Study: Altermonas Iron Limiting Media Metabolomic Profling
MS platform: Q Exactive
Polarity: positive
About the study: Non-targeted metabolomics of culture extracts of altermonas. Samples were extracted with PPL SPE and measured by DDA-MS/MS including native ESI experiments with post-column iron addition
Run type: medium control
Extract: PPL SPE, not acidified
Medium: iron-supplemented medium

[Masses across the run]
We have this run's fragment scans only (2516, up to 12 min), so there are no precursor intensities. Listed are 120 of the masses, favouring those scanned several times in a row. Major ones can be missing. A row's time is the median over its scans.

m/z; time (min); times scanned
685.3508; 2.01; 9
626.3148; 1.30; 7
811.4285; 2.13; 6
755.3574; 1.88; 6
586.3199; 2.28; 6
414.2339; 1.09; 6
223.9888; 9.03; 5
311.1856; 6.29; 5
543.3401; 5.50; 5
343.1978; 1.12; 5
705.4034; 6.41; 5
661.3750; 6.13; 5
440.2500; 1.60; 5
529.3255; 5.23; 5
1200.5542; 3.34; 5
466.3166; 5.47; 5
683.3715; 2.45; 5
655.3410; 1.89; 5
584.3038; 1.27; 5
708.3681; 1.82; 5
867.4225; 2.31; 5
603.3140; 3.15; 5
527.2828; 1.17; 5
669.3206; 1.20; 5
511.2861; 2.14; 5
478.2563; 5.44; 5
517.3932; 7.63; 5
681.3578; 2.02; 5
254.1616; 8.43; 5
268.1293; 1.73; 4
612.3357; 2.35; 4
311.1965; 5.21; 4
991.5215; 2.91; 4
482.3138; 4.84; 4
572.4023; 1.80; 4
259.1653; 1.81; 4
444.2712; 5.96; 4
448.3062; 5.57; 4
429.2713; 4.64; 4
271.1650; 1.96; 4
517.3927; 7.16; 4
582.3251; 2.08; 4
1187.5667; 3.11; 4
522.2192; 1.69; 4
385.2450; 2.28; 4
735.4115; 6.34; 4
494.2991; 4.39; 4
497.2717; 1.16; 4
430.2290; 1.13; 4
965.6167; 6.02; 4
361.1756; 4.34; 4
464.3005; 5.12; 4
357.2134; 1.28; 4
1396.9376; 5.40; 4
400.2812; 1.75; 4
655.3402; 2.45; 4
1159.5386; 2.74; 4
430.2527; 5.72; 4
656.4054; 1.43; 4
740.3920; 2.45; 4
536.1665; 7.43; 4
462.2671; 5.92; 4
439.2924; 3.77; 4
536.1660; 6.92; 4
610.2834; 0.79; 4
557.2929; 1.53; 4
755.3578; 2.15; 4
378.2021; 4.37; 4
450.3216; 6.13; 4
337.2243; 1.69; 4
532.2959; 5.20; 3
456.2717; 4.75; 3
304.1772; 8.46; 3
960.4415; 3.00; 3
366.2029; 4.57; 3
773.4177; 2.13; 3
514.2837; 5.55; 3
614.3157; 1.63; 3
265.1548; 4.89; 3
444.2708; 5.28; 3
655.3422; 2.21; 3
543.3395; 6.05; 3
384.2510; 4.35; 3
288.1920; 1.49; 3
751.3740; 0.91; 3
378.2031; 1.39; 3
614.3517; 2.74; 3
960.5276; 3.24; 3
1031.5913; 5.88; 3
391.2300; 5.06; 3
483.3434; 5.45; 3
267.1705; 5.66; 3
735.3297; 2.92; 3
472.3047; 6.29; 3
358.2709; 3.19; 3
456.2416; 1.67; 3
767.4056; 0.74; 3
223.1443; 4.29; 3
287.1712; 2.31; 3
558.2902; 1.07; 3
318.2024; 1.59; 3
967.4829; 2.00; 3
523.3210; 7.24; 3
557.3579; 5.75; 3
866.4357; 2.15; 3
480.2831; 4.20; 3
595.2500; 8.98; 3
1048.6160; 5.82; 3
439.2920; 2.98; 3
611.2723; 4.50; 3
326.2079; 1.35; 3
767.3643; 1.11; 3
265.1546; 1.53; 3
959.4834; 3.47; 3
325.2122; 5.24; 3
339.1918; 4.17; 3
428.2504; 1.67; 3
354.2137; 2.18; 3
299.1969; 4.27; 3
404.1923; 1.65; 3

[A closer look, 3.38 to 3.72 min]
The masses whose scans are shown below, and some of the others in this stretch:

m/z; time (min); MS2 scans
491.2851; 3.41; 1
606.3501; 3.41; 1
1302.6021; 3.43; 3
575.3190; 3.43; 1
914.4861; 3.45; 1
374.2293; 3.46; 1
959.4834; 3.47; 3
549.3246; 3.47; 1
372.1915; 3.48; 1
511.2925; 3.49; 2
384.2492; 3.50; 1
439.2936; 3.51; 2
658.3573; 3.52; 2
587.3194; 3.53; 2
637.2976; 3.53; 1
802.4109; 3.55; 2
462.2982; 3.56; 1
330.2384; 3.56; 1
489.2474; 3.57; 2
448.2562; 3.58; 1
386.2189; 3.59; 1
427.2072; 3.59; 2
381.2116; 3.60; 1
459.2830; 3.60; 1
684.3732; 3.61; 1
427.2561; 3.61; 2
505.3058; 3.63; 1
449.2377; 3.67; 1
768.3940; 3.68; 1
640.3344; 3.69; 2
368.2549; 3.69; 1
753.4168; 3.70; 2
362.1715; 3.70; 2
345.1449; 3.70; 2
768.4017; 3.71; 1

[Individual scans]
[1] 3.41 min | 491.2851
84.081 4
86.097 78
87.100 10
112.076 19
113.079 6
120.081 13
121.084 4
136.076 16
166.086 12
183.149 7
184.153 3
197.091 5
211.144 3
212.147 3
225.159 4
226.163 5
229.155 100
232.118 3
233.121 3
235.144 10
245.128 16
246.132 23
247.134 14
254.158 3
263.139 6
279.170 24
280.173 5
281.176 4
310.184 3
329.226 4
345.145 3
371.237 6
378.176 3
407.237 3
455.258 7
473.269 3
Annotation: Low-mass fragments fit 136.076 C8H10NO+, 120.081 C8H10N+, 112.076 C6H10NO+, 86.097 C5H12N+. Possible markers: 136.076 (tyrosine immonium), 86.097 (leucine or isoleucine immonium).

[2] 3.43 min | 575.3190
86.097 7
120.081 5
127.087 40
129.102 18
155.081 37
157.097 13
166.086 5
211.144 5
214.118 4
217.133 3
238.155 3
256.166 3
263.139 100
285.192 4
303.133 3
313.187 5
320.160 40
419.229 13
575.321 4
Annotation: C28H43N6O7+; most likely C28H42N6O7 as [M+H]+. No structure assigned. Likely class: Polypeptides.
Peak formulas, by exact mass:
86.097 C5H12N+
120.081 C8H10N+
127.087 C6H11N2O+
129.102 C6H13N2O+
155.081 C7H11N2O2+
157.097 C7H13N2O2+
166.086 C9H12NO2+
211.144 C11H19N2O2+
214.118 C9H16N3O3+
263.139 C14H19N2O3+
313.187 C14H25N4O4+
320.160 C16H22N3O4+
419.229 C21H31N4O5+ loss of C7H12N2O2
575.321 C28H43N6O7+ precursor
Possible structures for C28H42N6O7 [M+H]+ (probability):
CC(C)C(NC(=O)CN)C(=O)NC(C(=O)NCC(=O)N1CCCC1C(=O)NC(Cc1ccccc1)C(=O)O)C(C)C (in silico) (13%)
CC(C)C(N)C(=O)NCC(=O)NC(C(=O)NCC(=O)N1CCCC1C(=O)NC(Cc1ccccc1)C(=O)O)C(C)C (in silico) (4%)
something else (83%)

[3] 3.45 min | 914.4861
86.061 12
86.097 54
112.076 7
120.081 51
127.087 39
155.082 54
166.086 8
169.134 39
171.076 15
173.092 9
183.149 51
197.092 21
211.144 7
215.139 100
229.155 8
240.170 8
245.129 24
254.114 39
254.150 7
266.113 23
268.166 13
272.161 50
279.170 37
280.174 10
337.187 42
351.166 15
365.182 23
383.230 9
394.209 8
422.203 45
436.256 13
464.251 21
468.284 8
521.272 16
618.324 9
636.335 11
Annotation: Low-mass fragments fit 173.092 C7H13N2O3+, 171.076 C7H11N2O3+, 169.134 C9H17N2O+, 155.082 C7H11N2O2+, 127.087 C6H11N2O+, 120.081 C8H10N+, 112.076 C6H10NO+, 86.097 C5H12N+, 86.061 C4H8NO+. Possible markers: 120.081 (phenylalanine immonium), 86.097 (leucine or isoleucine immonium).

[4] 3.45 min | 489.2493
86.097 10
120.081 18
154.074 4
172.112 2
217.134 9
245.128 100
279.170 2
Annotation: The ion is C28H33N4O4+. Likely class: Carboxylic acids and derivatives.
Peak formulas, by exact mass:
86.097 C5H12N+
120.081 C8H10N+
217.134 C13H17N2O+
245.128 C14H17N2O2+

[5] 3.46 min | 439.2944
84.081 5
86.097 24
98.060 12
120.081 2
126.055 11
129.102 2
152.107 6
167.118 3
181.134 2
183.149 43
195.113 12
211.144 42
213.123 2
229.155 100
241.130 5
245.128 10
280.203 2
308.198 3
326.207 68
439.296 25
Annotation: C22H39N4O5+; most likely C22H38N4O5 as [M+H]+. No structure assigned. Likely class: Polypeptides.
Peak formulas, by exact mass:
84.081 C5H10N+
86.097 C5H12N+
98.060 C5H8NO+
126.055 C6H8NO2+
152.107 C9H14NO+
183.149 C10H19N2O+
195.113 C10H15N2O2+
211.144 C11H19N2O2+
229.155 C11H21N2O3+
241.130 C10H17N4O3+ loss of C12H22O2
326.207 C16H28N3O4+ loss of C6H11NO
439.296 C22H39N4O5+ precursor
Possible structures for C22H38N4O5 [M+H]+ (probability):
CC(C)CC(N)C(=O)N1CCCC1C(=O)N1CCCC1C(=O)NC(CC(C)C)C(=O)O (9%)
CCC(C)C(N)C(=O)N1CCCC1C(=O)N1CCCC1C(=O)NC(CC(C)C)C(=O)O (in silico) (7%)
CCC(C)C(NC(=O)C1CCCN1C(=O)C1CCCN1C(=O)C(N)CC(C)C)C(=O)O (in silico) (4%)
CCC(C)C(N)C(=O)N1CCCC1C(=O)N1CCCC1C(=O)NC(C(=O)O)C(C)CC (in silico) (4%)
something else (76%)

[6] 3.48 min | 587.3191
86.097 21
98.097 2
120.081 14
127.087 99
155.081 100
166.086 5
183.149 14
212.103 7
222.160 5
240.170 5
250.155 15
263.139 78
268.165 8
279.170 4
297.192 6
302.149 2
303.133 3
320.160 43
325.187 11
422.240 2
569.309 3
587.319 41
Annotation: C29H43N6O7+; most likely C29H42N6O7 as [M+H]+. No structure assigned. Likely class: Polypeptides.
Peak formulas, by exact mass:
86.097 C5H12N+
120.081 C8H10N+
127.087 C6H11N2O+
155.081 C7H11N2O2+
166.086 C9H12NO2+
183.149 C10H19N2O+
212.103 C9H14N3O3+
222.160 C12H20N3O+
240.170 C12H22N3O2+
250.155 C13H20N3O2+
263.139 C14H19N2O3+
268.165 C13H22N3O3+
279.170 C15H23N2O3+
320.160 C16H22N3O4+
325.187 C15H25N4O4+
587.319 C29H43N6O7+ precursor
Possible structures for C29H42N6O7 [M+H]+ (probability):
CC(C)CC(NC(=O)C1CCCN1C(=O)CN)C(=O)NCC(=O)N1CCCC1C(=O)NC(Cc1ccccc1)C(=O)O (in silico) (12%)
something else (88%)

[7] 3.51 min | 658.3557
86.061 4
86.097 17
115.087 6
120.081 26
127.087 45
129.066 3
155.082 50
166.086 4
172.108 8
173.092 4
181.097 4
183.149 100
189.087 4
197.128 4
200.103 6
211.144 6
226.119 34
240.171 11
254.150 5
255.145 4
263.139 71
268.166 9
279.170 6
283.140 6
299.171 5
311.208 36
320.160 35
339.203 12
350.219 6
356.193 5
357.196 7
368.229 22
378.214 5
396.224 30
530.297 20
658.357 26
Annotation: C32H48N7O8+; most likely C32H47N7O8 as [M+H]+. No structure assigned. Likely class: Polypeptides.
Peak formulas, by exact mass:
86.097 C5H12N+
115.087 C5H11N2O+
120.081 C8H10N+
127.087 C6H11N2O+
155.082 C7H11N2O2+
166.086 C9H12NO2+
172.108 C7H14N3O2+
183.149 C10H19N2O+
189.087 C7H13N2O4+
200.103 C8H14N3O3+
211.144 C11H19N2O2+
226.119 C10H16N3O3+
240.171 C12H22N3O2+
254.150 C12H20N3O3+
263.139 C14H19N2O3+
268.166 C13H22N3O3+
279.170 C15H23N2O3+
320.160 C16H22N3O4+
356.193 C15H26N5O5+
357.196 C24H25N2O+
396.224 C18H30N5O5+
530.297 C27H40N5O6+ loss of C5H8N2O2
658.357 C32H48N7O8+ precursor

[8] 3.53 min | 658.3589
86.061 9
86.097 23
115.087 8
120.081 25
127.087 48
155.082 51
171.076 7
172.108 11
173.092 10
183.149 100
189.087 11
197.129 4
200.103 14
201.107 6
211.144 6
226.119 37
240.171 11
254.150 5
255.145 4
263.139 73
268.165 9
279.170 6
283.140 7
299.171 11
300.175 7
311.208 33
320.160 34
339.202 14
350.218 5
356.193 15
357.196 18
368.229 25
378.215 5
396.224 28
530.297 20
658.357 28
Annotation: C32H48N7O8+; most likely C32H47N7O8 as [M+H]+. No structure assigned. Likely class: Polypeptides.
Peak formulas, by exact mass:
86.061 C4H8NO+
86.097 C5H12N+
115.087 C5H11N2O+
120.081 C8H10N+
127.087 C6H11N2O+
155.082 C7H11N2O2+
171.076 C7H11N2O3+
172.108 C7H14N3O2+
173.092 C7H13N2O3+
183.149 C10H19N2O+
189.087 C7H13N2O4+
197.129 C10H17N2O2+
200.103 C8H14N3O3+
211.144 C11H19N2O2+
226.119 C10H16N3O3+
240.171 C12H22N3O2+
254.150 C12H20N3O3+
263.139 C14H19N2O3+
268.165 C13H22N3O3+
279.170 C15H23N2O3+
300.175 C22H22N+
320.160 C16H22N3O4+
356.193 C15H26N5O5+
357.196 C24H25N2O+
378.215 C18H28N5O4+
396.224 C18H30N5O5+
530.297 C27H40N5O6+ loss of C5H8N2O2
658.357 C32H48N7O8+ precursor

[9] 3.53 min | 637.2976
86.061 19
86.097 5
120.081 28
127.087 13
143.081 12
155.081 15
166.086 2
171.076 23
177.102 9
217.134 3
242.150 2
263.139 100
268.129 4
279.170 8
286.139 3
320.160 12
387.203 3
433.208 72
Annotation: C32H41N6O8+; most likely C32H40N6O8 as [M+H]+. No structure assigned.
Peak formulas, by exact mass:
86.061 C4H8NO+
86.097 C5H12N+
120.081 C8H10N+
127.087 C6H11N2O+
143.081 C6H11N2O2+
155.081 C7H11N2O2+
171.076 C7H11N2O3+
177.102 C10H13N2O+
263.139 C14H19N2O3+
268.129 C12H18N3O4+
279.170 C15H23N2O3+
320.160 C16H22N3O4+
433.208 C21H29N4O6+
Possible structures for C32H40N6O8 [M+H]+ (probability):
NCC(=O)NC(Cc1ccccc1)C(=O)N1CC(O)CC1C(=O)NCC(=O)N1CCCC1C(=O)NC(Cc1ccccc1)C(=O)O (in silico) (16%)
something else (84%)

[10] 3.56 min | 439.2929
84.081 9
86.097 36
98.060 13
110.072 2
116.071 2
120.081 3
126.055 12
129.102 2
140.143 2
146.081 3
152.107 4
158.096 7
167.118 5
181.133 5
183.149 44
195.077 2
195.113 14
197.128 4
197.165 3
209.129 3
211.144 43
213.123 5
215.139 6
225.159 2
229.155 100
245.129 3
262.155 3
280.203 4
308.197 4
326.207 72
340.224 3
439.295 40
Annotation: C22H39N4O5+; most likely C22H38N4O5 as [M+H]+. No structure assigned. Likely class: Polypeptides.
Peak formulas, by exact mass:
84.081 C5H10N+
86.097 C5H12N+
98.060 C5H8NO+
126.055 C6H8NO2+
152.107 C9H14NO+
158.096 C11H12N+
167.118 C9H15N2O+
181.133 C10H17N2O+
183.149 C10H19N2O+
195.113 C10H15N2O2+
211.144 C11H19N2O2+
213.123 C10H17N2O3+
215.139 C10H19N2O3+
229.155 C11H21N2O3+
308.197 C16H26N3O3+ loss of C6H13NO2
326.207 C16H28N3O4+ loss of C6H11NO
439.295 C22H39N4O5+ precursor
Possible structures for C22H38N4O5 [M+H]+ (probability):
CC(C)CC(N)C(=O)N1CCCC1C(=O)N1CCCC1C(=O)NC(CC(C)C)C(=O)O (12%)
CCC(C)C(NC(=O)C1CCCN1C(=O)C1CCCN1C(=O)C(N)CC(C)C)C(=O)O (in silico) (7%)
CCC(C)C(N)C(=O)N1CCCC1C(=O)N1CCCC1C(=O)NC(C(=O)O)C(C)CC (in silico) (4%)
something else (77%)

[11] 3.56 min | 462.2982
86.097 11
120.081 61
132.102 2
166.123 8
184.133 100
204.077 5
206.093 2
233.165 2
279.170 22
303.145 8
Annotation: Low-mass fragments fit 166.123 C10H16NO+, 120.081 C8H10N+, 86.097 C5H12N+. Possible markers: 120.081 (phenylalanine immonium).

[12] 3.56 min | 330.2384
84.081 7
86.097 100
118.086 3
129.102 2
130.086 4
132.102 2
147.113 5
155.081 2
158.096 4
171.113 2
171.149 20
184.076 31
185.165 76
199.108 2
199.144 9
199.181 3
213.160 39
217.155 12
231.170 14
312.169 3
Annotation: Candidate ion formulas, none certain: C16H32N3O4+, score 0.39. Low-mass fragments fit 147.113 C6H15N2O2+, 86.097 C5H12N+, 84.081 C5H10N+.

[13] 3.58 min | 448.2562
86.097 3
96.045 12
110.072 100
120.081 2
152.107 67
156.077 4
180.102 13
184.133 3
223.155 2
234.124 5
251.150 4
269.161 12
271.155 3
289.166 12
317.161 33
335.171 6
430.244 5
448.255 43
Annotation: Low-mass fragments fit 152.107 C9H14NO+, 96.045 C5H6NO+.

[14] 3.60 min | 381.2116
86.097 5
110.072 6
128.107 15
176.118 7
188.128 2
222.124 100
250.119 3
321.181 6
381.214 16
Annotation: Candidate ion formulas, none certain: C18H29N4O5+, score 0.14. Low-mass fragments fit 128.107 C7H14NO+.

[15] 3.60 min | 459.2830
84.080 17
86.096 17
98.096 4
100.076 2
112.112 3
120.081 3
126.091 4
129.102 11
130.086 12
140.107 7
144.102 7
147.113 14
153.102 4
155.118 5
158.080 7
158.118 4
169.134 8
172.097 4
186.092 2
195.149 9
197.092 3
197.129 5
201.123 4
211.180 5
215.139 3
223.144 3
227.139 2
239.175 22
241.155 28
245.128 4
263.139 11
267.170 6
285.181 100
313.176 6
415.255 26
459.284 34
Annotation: Low-mass fragments fit 169.134 C9H17N2O+, 155.118 C8H15N2O+, 147.113 C6H15N2O2+, 144.102 C7H14NO2+, 140.107 C8H14NO+, 130.086 C6H12NO2+, 129.102 C6H13N2O+, 86.096 C5H12N+, 84.080 C5H10N+. Possible markers: 86.096 (leucine or isoleucine immonium), 84.080 (lysine or pipecolate immonium).

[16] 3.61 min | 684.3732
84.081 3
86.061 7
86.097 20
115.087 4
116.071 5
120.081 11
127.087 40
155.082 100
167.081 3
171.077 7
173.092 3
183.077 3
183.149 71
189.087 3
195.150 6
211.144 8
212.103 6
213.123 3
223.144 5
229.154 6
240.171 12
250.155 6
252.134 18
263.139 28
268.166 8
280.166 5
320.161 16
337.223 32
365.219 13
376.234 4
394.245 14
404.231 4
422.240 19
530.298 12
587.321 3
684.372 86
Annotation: C34H50N7O8+; most likely C34H49N7O8 as [M+H]+. No structure assigned. Likely class: Polypeptides.
Peak formulas, by exact mass:
86.061 C4H8NO+
86.097 C5H12N+
116.071 C5H10NO2+
120.081 C8H10N+
127.087 C6H11N2O+
155.082 C7H11N2O2+
171.077 C7H11N2O3+
183.149 C10H19N2O+
195.150 C11H19N2O+
211.144 C11H19N2O2+
212.103 C9H14N3O3+
223.144 C12H19N2O2+
229.154 C11H21N2O3+
240.171 C12H22N3O2+
250.155 C13H20N3O2+
252.134 C12H18N3O3+
263.139 C14H19N2O3+
268.166 C13H22N3O3+
280.166 C14H22N3O3+
422.240 C20H32N5O5+
530.298 C27H40N5O6+ loss of C7H10N2O2
684.372 C34H50N7O8+ precursor
Possible structures for C34H49N7O8 [M+H]+ (probability):
CC(C)CC(NC(=O)C1CCCN1C(=O)CNC(=O)C1CCCN1)C(=O)NCC(=O)N1CCCC1C(=O)NC(Cc1ccccc1)C(=O)O (in silico) (6%)
CCC(C)C(NC(=O)C1CCCN1C(=O)CNC(=O)C1CCCN1)C(=O)NCC(=O)N1CCCC1C(=O)NC(Cc1ccccc1)C(=O)O (in silico) (6%)
something else (88%)

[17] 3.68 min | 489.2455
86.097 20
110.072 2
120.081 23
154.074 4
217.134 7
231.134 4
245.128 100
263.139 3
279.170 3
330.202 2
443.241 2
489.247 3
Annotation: Possibly a dimer of the ion at 245.128. Low-mass fragments fit 120.081 C8H10N+, 86.097 C5H12N+. Possible markers: 120.081 (phenylalanine immonium), 86.097 (leucine or isoleucine immonium).

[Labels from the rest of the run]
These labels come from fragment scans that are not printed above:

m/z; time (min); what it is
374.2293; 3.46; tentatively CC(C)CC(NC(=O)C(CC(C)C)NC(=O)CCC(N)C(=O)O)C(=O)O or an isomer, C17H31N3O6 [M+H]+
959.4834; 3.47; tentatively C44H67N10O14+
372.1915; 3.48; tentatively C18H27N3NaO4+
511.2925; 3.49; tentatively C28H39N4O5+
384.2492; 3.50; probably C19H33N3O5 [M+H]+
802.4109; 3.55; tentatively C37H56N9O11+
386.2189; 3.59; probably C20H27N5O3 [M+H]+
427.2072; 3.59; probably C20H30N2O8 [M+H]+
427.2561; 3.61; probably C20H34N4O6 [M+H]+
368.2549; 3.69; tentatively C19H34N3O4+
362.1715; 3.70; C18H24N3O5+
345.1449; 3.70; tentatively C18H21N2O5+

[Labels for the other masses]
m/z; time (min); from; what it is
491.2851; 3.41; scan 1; unknown
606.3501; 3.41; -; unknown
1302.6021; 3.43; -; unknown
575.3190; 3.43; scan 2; probably C28H42N6O7 [M+H]+
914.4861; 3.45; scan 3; unknown
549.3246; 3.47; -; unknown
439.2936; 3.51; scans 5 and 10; probably C22H38N4O5 [M+H]+
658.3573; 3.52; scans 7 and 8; probably C32H47N7O8 [M+H]+
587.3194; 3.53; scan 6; probably C29H42N6O7 [M+H]+
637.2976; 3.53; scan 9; probably C32H40N6O8 [M+H]+
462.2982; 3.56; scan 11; unknown
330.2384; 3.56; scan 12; unknown
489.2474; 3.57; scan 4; C28H33N4O4+
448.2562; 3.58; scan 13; unknown
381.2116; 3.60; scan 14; unknown
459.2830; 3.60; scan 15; unknown
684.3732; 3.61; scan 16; probably C34H49N7O8 [M+H]+
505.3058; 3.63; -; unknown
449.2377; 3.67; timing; probably [M+Na]+ of the molecule that gives 427.2561 (C20H34N4O6)
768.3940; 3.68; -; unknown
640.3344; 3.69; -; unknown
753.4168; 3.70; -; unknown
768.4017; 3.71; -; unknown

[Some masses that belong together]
- At 3.61 min, 2 masses probably come from one molecule, C20H34N4O6: 427.2561 [M+H]+ and 449.2377 [M+Na]+.